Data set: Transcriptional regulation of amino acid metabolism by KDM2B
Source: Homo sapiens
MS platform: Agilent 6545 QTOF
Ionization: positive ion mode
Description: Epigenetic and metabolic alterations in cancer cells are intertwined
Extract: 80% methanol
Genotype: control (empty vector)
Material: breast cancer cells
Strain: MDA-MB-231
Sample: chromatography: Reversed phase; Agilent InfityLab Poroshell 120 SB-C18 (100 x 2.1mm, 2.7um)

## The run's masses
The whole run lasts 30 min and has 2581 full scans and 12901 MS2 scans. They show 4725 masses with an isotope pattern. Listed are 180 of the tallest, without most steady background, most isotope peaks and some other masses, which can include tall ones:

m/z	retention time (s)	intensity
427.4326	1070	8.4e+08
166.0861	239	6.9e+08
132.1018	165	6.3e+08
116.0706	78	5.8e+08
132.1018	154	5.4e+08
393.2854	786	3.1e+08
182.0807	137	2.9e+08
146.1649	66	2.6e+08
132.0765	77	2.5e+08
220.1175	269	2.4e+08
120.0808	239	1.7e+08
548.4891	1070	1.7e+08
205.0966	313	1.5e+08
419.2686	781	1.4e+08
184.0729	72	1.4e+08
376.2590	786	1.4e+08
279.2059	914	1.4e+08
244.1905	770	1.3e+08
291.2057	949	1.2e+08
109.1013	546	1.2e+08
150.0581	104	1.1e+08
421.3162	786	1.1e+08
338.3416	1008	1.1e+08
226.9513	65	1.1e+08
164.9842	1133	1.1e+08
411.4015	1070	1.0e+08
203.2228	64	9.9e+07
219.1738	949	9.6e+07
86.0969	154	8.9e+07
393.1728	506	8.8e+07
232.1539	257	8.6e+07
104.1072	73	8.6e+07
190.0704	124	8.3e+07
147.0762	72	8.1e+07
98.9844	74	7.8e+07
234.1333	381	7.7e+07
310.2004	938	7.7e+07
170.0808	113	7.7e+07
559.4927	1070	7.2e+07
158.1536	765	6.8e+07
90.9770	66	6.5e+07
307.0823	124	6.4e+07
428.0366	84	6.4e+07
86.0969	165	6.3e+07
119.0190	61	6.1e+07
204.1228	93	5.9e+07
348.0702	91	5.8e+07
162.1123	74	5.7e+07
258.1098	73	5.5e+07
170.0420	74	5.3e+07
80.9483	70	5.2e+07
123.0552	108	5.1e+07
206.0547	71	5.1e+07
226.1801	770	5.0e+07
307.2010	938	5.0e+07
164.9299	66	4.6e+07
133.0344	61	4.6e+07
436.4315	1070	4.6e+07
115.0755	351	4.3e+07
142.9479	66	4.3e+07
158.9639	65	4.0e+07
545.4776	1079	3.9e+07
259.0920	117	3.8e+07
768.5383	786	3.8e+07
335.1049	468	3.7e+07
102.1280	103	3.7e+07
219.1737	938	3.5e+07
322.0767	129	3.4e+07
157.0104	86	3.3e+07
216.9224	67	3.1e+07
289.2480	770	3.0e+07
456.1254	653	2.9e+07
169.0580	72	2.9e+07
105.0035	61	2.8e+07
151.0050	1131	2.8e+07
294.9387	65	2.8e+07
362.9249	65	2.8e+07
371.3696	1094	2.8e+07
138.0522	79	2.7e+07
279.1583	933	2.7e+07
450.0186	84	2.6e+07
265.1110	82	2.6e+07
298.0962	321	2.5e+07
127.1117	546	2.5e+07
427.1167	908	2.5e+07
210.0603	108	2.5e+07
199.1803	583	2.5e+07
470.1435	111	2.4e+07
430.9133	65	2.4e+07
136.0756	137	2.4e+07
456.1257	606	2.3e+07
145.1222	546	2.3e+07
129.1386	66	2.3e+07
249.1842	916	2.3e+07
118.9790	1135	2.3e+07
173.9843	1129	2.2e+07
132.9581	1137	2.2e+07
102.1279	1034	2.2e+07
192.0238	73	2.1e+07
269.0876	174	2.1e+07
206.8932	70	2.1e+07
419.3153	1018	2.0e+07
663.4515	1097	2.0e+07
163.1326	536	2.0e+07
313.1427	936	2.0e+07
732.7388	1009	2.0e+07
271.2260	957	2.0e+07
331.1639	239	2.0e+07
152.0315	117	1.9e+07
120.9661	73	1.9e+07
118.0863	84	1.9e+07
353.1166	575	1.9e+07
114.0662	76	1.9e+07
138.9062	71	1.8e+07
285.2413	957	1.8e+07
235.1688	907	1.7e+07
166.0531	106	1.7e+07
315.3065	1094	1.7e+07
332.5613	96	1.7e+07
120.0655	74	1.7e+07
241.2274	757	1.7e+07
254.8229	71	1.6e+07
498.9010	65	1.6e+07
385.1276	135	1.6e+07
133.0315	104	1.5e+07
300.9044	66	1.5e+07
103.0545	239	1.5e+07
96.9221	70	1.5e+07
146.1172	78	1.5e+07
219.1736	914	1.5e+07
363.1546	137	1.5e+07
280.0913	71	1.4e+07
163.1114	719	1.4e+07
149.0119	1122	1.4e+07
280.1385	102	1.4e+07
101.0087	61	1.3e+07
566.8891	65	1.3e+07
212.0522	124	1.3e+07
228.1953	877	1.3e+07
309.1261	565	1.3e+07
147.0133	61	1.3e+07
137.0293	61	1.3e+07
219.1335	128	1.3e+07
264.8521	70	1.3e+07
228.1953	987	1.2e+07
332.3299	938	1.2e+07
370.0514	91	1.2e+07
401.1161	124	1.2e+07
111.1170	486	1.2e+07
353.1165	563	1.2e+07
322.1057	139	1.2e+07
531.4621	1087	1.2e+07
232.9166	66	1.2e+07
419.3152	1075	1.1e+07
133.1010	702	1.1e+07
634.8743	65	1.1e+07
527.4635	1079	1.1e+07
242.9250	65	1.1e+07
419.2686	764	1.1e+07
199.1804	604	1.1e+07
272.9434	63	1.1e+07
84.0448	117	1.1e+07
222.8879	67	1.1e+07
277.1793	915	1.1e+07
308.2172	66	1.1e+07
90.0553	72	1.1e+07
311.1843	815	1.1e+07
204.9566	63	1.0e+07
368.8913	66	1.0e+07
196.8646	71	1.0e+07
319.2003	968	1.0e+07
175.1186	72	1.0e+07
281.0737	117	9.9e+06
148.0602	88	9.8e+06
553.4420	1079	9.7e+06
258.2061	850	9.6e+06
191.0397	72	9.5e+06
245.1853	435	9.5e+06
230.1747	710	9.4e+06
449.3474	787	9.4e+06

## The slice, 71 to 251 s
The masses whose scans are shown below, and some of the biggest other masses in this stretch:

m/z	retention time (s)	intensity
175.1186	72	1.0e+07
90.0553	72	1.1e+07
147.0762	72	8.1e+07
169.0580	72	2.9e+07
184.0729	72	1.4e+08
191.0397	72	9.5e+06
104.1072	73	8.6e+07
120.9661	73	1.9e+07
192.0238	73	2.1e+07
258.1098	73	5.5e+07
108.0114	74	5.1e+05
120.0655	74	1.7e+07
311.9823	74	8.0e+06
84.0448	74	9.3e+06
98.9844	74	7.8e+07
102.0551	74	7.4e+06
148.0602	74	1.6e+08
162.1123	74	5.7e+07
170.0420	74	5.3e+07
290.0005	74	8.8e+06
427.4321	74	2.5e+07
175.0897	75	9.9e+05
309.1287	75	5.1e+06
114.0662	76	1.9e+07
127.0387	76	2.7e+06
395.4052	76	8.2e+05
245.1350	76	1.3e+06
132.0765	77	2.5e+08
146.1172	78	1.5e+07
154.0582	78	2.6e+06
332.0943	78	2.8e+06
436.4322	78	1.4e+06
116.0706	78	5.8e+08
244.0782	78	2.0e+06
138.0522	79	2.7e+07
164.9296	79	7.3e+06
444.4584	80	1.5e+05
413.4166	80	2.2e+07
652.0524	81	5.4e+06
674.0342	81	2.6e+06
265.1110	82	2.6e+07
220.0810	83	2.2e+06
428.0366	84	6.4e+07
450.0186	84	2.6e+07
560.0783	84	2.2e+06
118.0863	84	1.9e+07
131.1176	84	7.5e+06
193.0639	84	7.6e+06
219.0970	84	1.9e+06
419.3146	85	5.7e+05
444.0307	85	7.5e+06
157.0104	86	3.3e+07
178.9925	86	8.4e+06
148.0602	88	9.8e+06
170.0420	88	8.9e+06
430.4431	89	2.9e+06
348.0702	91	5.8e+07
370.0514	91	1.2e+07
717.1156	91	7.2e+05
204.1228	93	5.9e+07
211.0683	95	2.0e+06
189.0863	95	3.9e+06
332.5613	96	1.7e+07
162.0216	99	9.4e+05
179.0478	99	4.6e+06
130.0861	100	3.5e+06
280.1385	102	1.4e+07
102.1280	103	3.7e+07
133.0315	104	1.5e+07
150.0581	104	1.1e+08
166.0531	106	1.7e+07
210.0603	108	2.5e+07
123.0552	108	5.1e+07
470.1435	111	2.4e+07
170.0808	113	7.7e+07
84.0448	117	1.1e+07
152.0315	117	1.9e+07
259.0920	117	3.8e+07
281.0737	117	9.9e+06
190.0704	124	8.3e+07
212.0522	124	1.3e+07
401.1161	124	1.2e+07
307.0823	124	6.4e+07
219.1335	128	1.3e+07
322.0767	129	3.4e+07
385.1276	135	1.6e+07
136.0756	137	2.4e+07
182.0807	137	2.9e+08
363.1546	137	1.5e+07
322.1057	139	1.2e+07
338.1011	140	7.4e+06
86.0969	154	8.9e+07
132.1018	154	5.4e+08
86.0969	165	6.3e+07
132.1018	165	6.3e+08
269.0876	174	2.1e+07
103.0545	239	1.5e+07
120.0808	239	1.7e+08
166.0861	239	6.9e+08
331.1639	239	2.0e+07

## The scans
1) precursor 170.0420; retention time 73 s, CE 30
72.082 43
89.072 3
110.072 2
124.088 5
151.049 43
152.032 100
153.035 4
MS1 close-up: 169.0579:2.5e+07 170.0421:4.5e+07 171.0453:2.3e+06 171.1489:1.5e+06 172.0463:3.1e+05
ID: Likely glutamic acid, NC(CCC(=O)O)C(=O)O (C5H9NO4, [M+Na]+).
Chance of each structure for C5H9NO4 [M+Na]+: glutamic acid, NC(CCC(=O)O)C(=O)O (87%) | none of these (13%)
Annotated peaks: 152.032: C5H7NNaO3+ (loss of H2O)

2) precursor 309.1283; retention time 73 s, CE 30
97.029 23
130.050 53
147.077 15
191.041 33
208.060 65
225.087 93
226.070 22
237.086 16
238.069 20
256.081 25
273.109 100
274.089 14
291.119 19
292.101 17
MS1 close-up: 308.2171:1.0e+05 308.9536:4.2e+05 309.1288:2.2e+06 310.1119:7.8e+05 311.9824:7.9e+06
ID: Ion C11H21N2O8+, likely [M+H]+ of C11H20N2O8; structure open.
Chance of each structure for C11H20N2O8 [M+H]+: NC(=O)CCC(NCC(=O)C(O)C(O)C(O)CO)C(=O)O (45%) | NC(=O)CCC(NC(C=O)C(O)C(O)C(O)CO)C(=O)O (in silico) (3%) | none of these (52%)
Annotated peaks: 291.119: C11H19N2O7+ (loss of H2O) | 273.109: C11H17N2O6+ (loss of 2 H2O) | 225.087: C10H13N2O4+ | 208.060: C10H10NO4+ | 147.077: C5H11N2O3+ | 130.050: C5H8NO3+ | 97.029: C5H5O2+

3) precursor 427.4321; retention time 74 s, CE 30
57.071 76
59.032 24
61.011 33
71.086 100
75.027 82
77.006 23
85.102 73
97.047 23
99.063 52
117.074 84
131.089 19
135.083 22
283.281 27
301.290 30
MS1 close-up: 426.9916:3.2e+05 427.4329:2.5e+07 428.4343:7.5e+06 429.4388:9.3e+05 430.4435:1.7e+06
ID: Low-mass fragments fit 85.102 C6H13+, 71.086 C5H11+.

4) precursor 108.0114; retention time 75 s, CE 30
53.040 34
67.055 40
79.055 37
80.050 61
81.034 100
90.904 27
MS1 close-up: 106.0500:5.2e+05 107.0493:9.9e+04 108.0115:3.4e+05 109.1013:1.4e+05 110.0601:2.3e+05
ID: Ion formula probably C2H6NO2S+. Another ion of the same compound would help confirm this. Some main peaks are unassigned, so the spectrum may be mixed.

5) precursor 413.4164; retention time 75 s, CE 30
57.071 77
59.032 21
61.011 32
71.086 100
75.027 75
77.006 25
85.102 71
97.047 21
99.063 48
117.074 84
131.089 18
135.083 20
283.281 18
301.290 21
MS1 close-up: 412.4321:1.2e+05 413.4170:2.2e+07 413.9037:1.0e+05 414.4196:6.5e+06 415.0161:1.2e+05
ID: Low-mass fragments fit 85.102 C6H13+, 71.086 C5H11+.

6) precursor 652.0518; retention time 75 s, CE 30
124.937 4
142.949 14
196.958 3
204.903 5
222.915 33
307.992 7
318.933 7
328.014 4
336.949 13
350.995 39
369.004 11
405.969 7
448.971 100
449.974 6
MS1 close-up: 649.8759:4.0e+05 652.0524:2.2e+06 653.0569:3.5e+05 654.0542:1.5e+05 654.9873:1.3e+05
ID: Reads as inorganic or metal-containing ion.

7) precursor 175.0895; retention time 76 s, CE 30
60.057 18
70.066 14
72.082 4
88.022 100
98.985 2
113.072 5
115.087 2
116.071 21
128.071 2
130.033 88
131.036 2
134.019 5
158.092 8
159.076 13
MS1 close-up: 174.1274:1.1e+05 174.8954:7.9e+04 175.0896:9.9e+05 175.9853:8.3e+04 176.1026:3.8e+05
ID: Ion formula probably C7H15N2OS+.
Annotated peaks: 130.033: C5H8NOS+ (loss of C2H7N) | 113.072: C5H9N2O+ (loss of C2H6S) | 88.022: C3H6NS+ (loss of C4H9NO) | 72.082: C4H10N+ | 70.066: C4H8N+

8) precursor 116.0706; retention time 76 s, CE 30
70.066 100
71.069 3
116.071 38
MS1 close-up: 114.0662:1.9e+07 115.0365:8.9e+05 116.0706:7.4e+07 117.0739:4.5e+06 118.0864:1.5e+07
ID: The ion is C5H10NO2+. Possibly formed in the source.
Annotated peaks: 116.071: precursor | 70.066: C4H8N+ (loss of CH2O2)

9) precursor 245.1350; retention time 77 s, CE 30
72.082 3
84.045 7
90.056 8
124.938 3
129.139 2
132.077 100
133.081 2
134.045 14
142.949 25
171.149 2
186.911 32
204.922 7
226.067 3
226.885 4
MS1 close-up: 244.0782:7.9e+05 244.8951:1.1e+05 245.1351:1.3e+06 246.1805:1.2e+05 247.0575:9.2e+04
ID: The ion is C8H17N6O3+. Another ion of the same compound would help confirm this.
Annotated peaks: 132.077: C4H10N3O2+ | 90.056: C3H8NO2+ | 84.045: C4H6NO+

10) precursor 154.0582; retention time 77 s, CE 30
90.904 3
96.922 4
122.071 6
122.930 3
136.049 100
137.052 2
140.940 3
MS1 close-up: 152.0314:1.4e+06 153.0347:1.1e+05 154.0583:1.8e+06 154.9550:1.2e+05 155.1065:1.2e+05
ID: Likely Creatine, CN(CC(=O)O)C(=N)N (C4H9N3O2, [M+Na]+). Another ion of the same compound would help confirm this.
Annotated peaks: 136.049: C4H7N3NaO+ (loss of H2O)

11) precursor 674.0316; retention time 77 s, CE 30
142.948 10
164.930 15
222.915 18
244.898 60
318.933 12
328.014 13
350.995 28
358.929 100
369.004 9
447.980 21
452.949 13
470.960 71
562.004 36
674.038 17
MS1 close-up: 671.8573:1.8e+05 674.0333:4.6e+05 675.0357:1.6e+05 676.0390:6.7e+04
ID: Reads as inorganic or metal-containing ion.

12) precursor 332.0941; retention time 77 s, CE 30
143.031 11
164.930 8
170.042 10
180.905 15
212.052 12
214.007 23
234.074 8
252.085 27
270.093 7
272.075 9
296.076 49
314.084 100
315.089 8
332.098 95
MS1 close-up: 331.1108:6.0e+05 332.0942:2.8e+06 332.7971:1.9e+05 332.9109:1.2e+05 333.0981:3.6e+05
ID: Ion C11H19NNaO9+, likely [M+Na]+ of C11H19NO9; structure open.

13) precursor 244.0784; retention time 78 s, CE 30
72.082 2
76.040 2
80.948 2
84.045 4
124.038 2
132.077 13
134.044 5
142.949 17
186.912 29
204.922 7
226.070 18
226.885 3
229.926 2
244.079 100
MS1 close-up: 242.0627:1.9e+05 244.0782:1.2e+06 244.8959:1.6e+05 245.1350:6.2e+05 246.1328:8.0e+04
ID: Ion C8H15NNaO6+, likely [M+Na]+ of C8H15NO6; structure open.

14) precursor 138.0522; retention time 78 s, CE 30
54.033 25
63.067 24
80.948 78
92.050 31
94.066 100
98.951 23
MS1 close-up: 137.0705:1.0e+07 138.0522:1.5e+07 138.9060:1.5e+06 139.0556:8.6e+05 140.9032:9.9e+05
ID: The ion is C5H9NNaO2+. Another ion of the same compound would help confirm this.

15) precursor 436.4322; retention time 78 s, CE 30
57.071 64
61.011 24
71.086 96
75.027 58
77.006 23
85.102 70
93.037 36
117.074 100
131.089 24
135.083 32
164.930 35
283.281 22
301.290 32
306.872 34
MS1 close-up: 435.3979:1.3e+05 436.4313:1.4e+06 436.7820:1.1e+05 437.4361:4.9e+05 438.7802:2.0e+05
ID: Low-mass fragments fit 85.102 C6H13+, 71.086 C5H11+.

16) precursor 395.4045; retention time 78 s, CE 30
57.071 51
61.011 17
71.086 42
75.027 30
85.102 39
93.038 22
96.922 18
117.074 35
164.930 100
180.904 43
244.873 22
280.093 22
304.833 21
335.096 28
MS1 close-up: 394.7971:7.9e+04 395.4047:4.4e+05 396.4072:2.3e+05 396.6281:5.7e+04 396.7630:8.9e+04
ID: Low-mass fragments fit 85.102 C6H13+, 71.086 C5H11+.

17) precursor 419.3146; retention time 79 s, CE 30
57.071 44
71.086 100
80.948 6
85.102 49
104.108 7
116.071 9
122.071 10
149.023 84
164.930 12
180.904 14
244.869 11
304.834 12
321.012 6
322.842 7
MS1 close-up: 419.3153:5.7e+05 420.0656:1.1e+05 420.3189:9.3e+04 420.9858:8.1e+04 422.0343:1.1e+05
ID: Ion C26H43O4+, likely [M+H]+ of C26H42O4; structure open. A better scan would help confirm this.
Chance of each structure for C26H42O4 [M+H]+: Maxacalcitol, C=C1C(=CC=C2CCCC3(C)C2CCC3C(C)OCCC(C)(C)O)CC(O)CC1O (21%) | Diisononyl phthalate, CC(C)CCCCCCOC(=O)c1ccccc1C(=O)OCCCCCCC(C)C (8%) | bis(4,5-dimethylheptyl) benzene-1,2-dicarboxylate, CCC(C)C(C)CCCOC(=O)c1ccccc1C(=O)OCCCC(C)C(C)CC (5%) | Octyl decyl phthalate, CCCCCCCCCCOC(=O)c1ccccc1C(=O)OCCCCCCCC (4%) | Bis(3,5,5-trimethylhexyl) phthalate, CC(CCOC(=O)c1ccccc1C(=O)OCCC(C)CC(C)(C)C)CC(C)(C)C (3%) | none of these (59%)
Annotated peaks: 149.023: C8H5O3+ | 85.102: C6H13+ | 71.086: C5H11+ | 57.071: C4H9+

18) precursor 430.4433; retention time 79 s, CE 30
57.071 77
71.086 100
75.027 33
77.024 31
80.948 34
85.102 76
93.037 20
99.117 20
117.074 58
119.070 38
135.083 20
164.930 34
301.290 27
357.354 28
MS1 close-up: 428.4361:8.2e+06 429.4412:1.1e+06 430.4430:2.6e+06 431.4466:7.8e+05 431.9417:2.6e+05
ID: Low-mass fragments fit 119.070 C5H11O3+, 99.117 C7H15+, 85.102 C6H13+, 77.024 C2H5O3+, 71.086 C5H11+.

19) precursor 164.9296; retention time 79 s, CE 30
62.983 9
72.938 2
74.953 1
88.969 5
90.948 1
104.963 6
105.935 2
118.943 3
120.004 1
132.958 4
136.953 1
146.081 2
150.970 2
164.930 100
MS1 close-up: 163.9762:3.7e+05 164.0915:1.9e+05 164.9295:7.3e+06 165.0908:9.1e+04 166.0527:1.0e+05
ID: Reads as inorganic or metal-containing ion.

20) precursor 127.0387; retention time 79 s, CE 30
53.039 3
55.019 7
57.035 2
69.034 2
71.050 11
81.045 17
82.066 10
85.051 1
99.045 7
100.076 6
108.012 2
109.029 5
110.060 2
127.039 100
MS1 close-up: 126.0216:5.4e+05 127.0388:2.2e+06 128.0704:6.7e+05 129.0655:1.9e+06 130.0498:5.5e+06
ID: The ion is C6H7O3+.

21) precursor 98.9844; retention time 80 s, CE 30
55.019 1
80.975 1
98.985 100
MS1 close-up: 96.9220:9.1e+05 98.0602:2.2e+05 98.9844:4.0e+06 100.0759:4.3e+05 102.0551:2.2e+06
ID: The ion is H4O4P+. Possibly formed in the source.
Annotated peaks: 98.985: precursor | 80.975: H2O3P+ (loss of H2O)

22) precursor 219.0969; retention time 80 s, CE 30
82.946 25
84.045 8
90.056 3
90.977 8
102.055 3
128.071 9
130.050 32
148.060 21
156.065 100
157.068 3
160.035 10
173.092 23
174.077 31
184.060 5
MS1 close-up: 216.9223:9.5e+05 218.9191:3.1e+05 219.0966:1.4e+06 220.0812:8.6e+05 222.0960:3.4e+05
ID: The ion is C8H15N2O5+. A better scan would help confirm this.

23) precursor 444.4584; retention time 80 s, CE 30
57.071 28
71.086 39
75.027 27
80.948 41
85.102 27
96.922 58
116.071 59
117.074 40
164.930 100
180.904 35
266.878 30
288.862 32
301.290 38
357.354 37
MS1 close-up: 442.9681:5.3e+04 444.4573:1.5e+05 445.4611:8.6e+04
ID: Low-mass fragments fit 116.071 C5H10NO2+, 85.102 C6H13+, 71.086 C5H11+.

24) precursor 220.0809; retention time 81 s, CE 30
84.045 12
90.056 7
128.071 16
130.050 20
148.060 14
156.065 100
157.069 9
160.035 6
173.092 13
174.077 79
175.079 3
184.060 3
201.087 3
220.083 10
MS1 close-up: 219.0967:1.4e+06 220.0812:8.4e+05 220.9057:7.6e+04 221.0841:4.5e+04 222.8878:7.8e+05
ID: Ion formula probably C8H14NO6+. The call may need more than this one scan.

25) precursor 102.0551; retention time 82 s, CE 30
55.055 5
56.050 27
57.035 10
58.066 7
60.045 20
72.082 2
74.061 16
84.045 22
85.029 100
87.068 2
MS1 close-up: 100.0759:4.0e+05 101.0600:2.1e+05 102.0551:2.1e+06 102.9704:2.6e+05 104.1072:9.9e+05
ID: The ion is C4H8NO2+. Possibly formed in the source.
Annotated peaks: 85.029: C4H5O2+ (loss of NH3) | 84.045: C4H6NO+ (loss of H2O) | 74.061: C3H8NO+ (loss of CO) | 60.045: C2H6NO+ (loss of C2H2O) | 58.066: C3H8N+ (loss of CO2) | 57.035: C3H5O+ (loss of CH3NO) | 56.050: C3H6N+ (loss of CH2O2)

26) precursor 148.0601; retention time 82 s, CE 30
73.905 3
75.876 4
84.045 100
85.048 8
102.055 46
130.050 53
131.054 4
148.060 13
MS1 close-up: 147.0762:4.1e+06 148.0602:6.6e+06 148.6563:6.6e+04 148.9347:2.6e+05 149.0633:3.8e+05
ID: Elutes with scan 1, and together they fit one molecule, C5H9NO4, as [M+Na]+ there and [M+H]+ here. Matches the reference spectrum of glutamic acid. Formula C5H9NO4, ion [M+H]+, structure NC(CCC(=O)O)C(=O)O.
Annotated peaks: 148.060: precursor | 130.050: C5H8NO3+ (loss of H2O) | 102.055: C4H8NO2+ (loss of CH2O2) | 84.045: C4H6NO+ (loss of CH2O2 + H2O)

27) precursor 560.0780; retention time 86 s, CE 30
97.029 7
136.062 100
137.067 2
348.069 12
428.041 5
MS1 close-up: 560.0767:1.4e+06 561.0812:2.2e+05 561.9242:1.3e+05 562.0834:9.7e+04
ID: [M+H]+ of C15H23N5O14P2: Adenosine 5'-diphosphoribose, Nc1ncnc2c1ncn2C1OC(COP(=O)(O)OP(=O)(O)OCC(O)C(O)C(O)C=O)C(O)C1O, or an isomer much like it.
Chance of each structure for C15H23N5O14P2 [M+H]+: Adenosine 5'-diphosphoribose, Nc1ncnc2c1ncn2C1OC(COP(=O)(O)OP(=O)(O)OCC2OC(O)C(O)C2O)C(O)C1O (13%) | none of these (87%)
Annotated peaks: 136.062: C5H6N5+ | 97.029: C5H5O2+

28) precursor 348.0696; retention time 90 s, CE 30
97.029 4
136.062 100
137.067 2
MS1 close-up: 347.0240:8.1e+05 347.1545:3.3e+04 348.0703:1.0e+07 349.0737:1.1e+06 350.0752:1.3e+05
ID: Likely adenosine 5'-monophosphate, Nc1ncnc2c1ncn2C1OC(COP(=O)(O)O)C(O)C1O (C10H14N5O7P, [M+H]+).
Chance of each structure for C10H14N5O7P [M+H]+: adenosine 5'-monophosphate, Nc1ncnc2c1ncn2C1OC(COP(=O)(O)O)C(O)C1O (79%) | 2'-Adenylic acid, Nc1ncnc2c1ncn2C1OC(CO)C(O)C1OP(=O)(O)O (5%) | 3'-AMP, Nc1ncnc2c1ncn2C1OC(CO)C(OP(=O)(O)O)C1O (4%) | 7-(5-O-phosphono-ribofuranosyl)-7H-purin-2-amine, N=c1nc2ncn(C3OC(COP(=O)(O)O)C(O)C3O)c2c[nH]1 (3%) | none of these (9%)
Annotated peaks: 136.062: C5H6N5+ protonated adenine | 97.029: C5H5O2+

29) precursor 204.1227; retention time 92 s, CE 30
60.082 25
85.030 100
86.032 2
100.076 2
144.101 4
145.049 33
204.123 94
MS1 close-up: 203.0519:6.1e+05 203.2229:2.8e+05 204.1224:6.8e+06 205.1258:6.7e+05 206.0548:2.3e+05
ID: [M]+ of Acetylcarnitine (C9H18NO4); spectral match. CC(=O)OC(CC(=O)O)C[N+](C)(C)C Lipid shorthand: CAR 2:0. No standard was run, so an isomer is possible.
Annotated peaks: 204.123: precursor | 145.049: C6H9O4+ (*CC(CC(=O)O)OC(C)=O) | 85.030: C4H5O2+ acylcarnitine marker | 60.082: C3H10N+ protonated trimethylamine

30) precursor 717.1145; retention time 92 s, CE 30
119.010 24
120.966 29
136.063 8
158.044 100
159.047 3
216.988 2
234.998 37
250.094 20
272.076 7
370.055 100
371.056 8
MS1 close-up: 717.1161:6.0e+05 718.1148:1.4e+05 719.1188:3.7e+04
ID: Comes out with scan 28, and the two masses fit one molecule, C10H14N5O7P, as [M+H]+ there and [2M+Na]+ here. The ion is then C20H28N10NaO14P2+.
Annotated peaks: 136.063: C5H6N5+ | 119.010: C5H4NaO2+

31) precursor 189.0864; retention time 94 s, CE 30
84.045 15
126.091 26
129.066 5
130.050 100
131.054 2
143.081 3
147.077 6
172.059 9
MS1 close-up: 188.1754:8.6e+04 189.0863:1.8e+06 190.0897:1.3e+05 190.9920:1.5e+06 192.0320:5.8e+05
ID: The ion is C7H13N2O4+. Likely class: Carboxylic acids and derivatives.
Annotated peaks: 147.077: C5H11N2O3+ (loss of C2H2O) | 130.050: C5H8NO3+ (loss of C2H5NO) | 129.066: C5H9N2O2+ (loss of C2H4O2) | 84.045: C4H6NO+

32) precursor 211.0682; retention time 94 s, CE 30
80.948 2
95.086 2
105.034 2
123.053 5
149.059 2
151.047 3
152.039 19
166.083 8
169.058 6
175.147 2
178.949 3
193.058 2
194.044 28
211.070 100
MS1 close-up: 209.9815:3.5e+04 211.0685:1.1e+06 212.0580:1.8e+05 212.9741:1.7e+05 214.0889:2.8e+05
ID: C7H12N2O4, seen as [M+Na]+; assigned to Aceglutamide, CC(=O)NC(CCC(N)=O)C(=O)O. Likely class: Carboxylic acids and derivatives.
Chance of each structure for C7H12N2O4 [M+Na]+: Aceglutamide, CC(=O)NC(CCC(N)=O)C(=O)O (92%) | none of these (8%)
Annotated peaks: 211.070: precursor | 194.044: C7H9NNaO4+ (loss of NH3) | 169.058: C5H10N2NaO3+ (loss of C2H2O) | 123.053: C4H8N2NaO+ (loss of C3H4O3) | 105.034: C7H5O+ | 95.086: C7H11+

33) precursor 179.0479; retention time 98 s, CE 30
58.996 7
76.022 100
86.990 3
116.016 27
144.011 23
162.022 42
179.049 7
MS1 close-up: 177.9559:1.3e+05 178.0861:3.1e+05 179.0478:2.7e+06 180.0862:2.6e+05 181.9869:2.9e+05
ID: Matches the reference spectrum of Cys-gly. Formula C5H10N2O3S, ion [M+H]+, structure NC(CS)C(O)=NCC(=O)O. No standard was run, so an isomer is possible.
Annotated peaks: 179.049: precursor | 162.022: C5H8NO3S+ (loss of NH3) | 144.011: C5H6NO2S+ (loss of H2O + NH3) | 116.016: C4H6NOS+ (loss of CH5NO2) | 86.990: C3H3OS+ (loss of C2H8N2O2) | 76.022: C2H6NS+ | 58.996: C2H3S+

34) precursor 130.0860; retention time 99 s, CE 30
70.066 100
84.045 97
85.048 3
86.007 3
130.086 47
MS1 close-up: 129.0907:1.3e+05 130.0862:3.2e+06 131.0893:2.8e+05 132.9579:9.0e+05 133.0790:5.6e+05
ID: The ion is C6H12NO2+. Possibly formed in the source.
Annotated peaks: 130.086: precursor | 84.045: C4H6NO+ (loss of C2H6O) | 70.066: C4H8N+ (loss of C2H4O2)

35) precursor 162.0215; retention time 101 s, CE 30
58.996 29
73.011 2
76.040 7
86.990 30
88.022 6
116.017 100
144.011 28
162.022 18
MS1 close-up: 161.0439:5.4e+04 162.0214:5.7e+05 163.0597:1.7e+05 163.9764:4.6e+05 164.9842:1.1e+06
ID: Comes out with scan 33, and the two masses fit one molecule, C5H10N2O3S, as [M+H]+ there and [M+H-NH3]+ here. The ion is then C5H8NO3S+.
Annotated peaks: 162.022: precursor | 144.011: C5H6NO2S+ (loss of H2O) | 116.017: C4H6NOS+ (loss of CH2O2) | 88.022: C3H6NS+ (loss of C2H2O3) | 86.990: C3H3OS+ (loss of C2H5NO2) | 76.040: C2H6NO2+ (loss of C3H2OS) | 58.996: C2H3S+

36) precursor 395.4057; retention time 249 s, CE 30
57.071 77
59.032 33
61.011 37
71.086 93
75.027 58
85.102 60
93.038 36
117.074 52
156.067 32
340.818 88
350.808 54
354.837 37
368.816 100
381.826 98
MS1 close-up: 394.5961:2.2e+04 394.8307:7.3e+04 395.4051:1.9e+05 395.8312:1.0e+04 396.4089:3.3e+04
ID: Low-mass fragments fit 85.102 C6H13+, 71.086 C5H11+.

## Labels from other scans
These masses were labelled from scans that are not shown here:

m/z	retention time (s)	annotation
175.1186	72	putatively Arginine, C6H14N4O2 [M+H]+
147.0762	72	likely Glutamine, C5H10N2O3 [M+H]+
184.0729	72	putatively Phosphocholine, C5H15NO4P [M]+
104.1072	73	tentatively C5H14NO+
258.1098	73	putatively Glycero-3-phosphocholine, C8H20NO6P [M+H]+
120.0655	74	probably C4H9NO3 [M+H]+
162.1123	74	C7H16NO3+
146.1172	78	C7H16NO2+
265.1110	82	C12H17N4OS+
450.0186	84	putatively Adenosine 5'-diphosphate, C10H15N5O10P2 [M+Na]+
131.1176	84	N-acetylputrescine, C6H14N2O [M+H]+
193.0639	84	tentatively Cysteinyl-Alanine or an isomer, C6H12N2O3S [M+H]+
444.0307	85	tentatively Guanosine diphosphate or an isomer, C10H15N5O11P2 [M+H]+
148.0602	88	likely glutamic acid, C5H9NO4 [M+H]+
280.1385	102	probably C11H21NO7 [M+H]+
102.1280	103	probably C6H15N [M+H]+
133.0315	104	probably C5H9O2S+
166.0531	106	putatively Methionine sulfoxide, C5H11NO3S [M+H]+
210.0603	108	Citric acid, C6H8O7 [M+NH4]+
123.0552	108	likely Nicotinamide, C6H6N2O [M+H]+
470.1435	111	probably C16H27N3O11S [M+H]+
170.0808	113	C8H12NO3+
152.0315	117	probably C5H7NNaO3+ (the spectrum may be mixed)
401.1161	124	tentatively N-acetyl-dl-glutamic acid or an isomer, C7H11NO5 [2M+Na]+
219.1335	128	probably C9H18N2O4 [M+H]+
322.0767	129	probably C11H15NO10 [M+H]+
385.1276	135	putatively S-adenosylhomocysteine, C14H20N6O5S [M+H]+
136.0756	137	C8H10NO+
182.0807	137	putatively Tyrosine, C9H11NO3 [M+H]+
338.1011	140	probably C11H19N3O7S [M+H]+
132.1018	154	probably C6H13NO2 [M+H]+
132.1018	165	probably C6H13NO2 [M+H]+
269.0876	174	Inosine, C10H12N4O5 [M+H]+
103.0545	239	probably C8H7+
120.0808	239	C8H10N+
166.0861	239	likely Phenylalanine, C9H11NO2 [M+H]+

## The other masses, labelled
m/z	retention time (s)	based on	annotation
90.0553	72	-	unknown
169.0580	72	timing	probably [M+Na]+ of the molecule that gives 147.0762 (likely Glutamine)
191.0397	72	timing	probably [M+2Na-H]+ of the molecule that gives 147.0762 (likely Glutamine)
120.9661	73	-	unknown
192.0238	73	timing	probably [M+2Na-H]+ of the molecule that gives 148.0602 (putatively glutamic acid)
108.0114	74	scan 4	tentatively C2H6NO2S+ (the spectrum may be mixed)
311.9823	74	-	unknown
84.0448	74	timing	probably an in-source fragment of the molecule that gives 148.0602 (putatively glutamic acid)
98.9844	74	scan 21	probably H4O4P+
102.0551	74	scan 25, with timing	C4H8NO2+, probably an in-source fragment of the molecule that gives 148.0602 (putatively glutamic acid)
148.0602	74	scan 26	putatively glutamic acid, C5H9NO4 [M+H]+
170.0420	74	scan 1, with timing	probably [M+Na]+ of the molecule that gives 148.0602 (putatively glutamic acid)
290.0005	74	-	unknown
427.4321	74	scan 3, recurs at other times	unknown (perhaps background, or a peak's tail)
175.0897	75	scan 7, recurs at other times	tentatively C7H15N2OS+ (perhaps background, or a peak's tail)
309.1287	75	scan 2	probably C11H20N2O8 [M+H]+
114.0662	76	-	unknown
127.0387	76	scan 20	probably C6H7O3+
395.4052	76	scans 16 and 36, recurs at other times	unknown (perhaps background, or a peak's tail)
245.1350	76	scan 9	probably C8H17N6O3+
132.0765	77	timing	probably [M+H]+ of the molecule that gives 154.0582 (likely Creatine)
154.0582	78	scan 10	likely Creatine, C4H9N3O2 [M+Na]+
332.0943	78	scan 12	probably C11H19NO9 [M+Na]+
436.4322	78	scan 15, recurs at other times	unknown (perhaps background, or a peak's tail)
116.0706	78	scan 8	probably C5H10NO2+
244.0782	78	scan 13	probably C8H15NO6 [M+Na]+
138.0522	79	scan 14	probably C5H9NNaO2+
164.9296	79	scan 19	probably an inorganic or metal-containing ion
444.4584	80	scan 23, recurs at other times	unknown (perhaps background, or a peak's tail)
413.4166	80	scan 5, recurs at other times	unknown (perhaps background, or a peak's tail)
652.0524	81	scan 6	probably an inorganic or metal-containing ion
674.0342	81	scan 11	probably an inorganic or metal-containing ion
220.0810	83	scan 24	tentatively C8H14NO6+
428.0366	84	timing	probably [M+H]+ of the molecule that gives 450.0186 (putatively Adenosine 5'-diphosphate)
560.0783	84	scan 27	Adenosine 5'-diphosphoribose or an isomer, C15H23N5O14P2 [M+H]+
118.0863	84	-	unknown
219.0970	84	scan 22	probably C8H15N2O5+
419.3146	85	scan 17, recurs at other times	probably C26H42O4 [M+H]+ (perhaps background, or a peak's tail)
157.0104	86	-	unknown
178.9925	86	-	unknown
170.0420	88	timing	probably [M+Na]+ of the molecule that gives 148.0602 (likely glutamic acid)
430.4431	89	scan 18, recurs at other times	unknown (perhaps background, or a peak's tail)
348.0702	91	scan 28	likely adenosine 5'-monophosphate, C10H14N5O7P [M+H]+
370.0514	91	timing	probably [M+Na]+ of the molecule that gives 348.0702 (likely adenosine 5'-monophosphate)
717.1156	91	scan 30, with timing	probably [2M+Na]+ of the molecule that gives 348.0702 (likely adenosine 5'-monophosphate)
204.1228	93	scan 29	putatively Acetylcarnitine, C9H18NO4 [M]+
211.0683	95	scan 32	Aceglutamide, C7H12N2O4 [M+Na]+
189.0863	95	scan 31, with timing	probably [M+H]+ of the molecule that gives 211.0683 (Aceglutamide)
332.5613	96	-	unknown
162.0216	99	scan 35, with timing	probably [M+H-NH3]+ of the molecule that gives 179.0478 (putatively Cys-gly)
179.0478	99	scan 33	putatively Cys-gly, C5H10N2O3S [M+H]+
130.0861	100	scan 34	C6H12NO2+
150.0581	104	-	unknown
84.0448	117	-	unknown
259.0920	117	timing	probably [2M+H]+ of the molecule that gives 152.0315 (C5H7NO3)
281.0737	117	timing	probably [2M+Na]+ of the molecule that gives 152.0315 (C5H7NO3)
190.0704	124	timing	probably [M+H]+ of the molecule that gives 401.1161 (tentatively N-acetyl-dl-glutamic acid or an isomer)
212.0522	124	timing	probably [M+Na]+ of the molecule that gives 401.1161 (tentatively N-acetyl-dl-glutamic acid or an isomer)
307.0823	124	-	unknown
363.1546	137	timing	probably [2M+H]+ of the molecule that gives 182.0807 (putatively Tyrosine)
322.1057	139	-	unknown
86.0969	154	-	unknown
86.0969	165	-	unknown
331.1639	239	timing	probably [2M+H]+ of the molecule that gives 166.0861 (likely Phenylalanine)

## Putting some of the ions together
- At 72 s, 3 masses probably come from one molecule, likely Glutamine (C5H10N2O3): 147.0762 [M+H]+, 169.0580 [M+Na]+ and 191.0397 [M+2Na-H]+.
- At 74 s, 5 masses probably come from one molecule, putatively glutamic acid (C5H9NO4): 148.0602 [M+H]+, 170.0420 [M+Na]+, 192.0238 [M+2Na-H]+, 84.0448 fragment and 102.0551 fragment.
- At 78 s, 2 masses probably come from one molecule, likely Creatine (C4H9N3O2): 154.0582 [M+Na]+ and 132.0765 [M+H]+.
- At 84 s, 2 masses probably come from one molecule, putatively Adenosine 5'-diphosphate (C10H15N5O10P2): 450.0186 [M+Na]+ and 428.0366 [M+H]+.
- At 88 s, 2 masses probably come from one molecule, likely glutamic acid (C5H9NO4): 148.0602 [M+H]+ and 170.0420 [M+Na]+.
- At 91 s, 3 masses probably come from one molecule, likely adenosine 5'-monophosphate (C10H14N5O7P): 348.0702 [M+H]+, 370.0514 [M+Na]+ and 717.1156 [2M+Na]+.
- At 95 s, 2 masses probably come from one molecule, Aceglutamide (C7H12N2O4): 211.0683 [M+Na]+ and 189.0863 [M+H]+.
- At 99 s, 2 masses probably come from one molecule, putatively Cys-gly (C5H10N2O3S): 179.0478 [M+H]+ and 162.0216 [M+H-NH3]+.
- At 117 s, 3 masses probably come from one molecule, C5H7NO3: 152.0315 [M+Na]+, 259.0920 [2M+H]+ and 281.0737 [2M+Na]+.
- At 124 s, 3 masses probably come from one molecule, tentatively N-acetyl-dl-glutamic acid or an isomer (C7H11NO5): 401.1161 [2M+Na]+, 190.0704 [M+H]+ and 212.0522 [M+Na]+.
- At 137 s, 2 masses probably come from one molecule, putatively Tyrosine (C9H11NO3): 182.0807 [M+H]+ and 363.1546 [2M+H]+.
- At 239 s, 2 masses probably come from one molecule, likely Phenylalanine (C9H11NO2): 166.0861 [M+H]+ and 331.1639 [2M+H]+.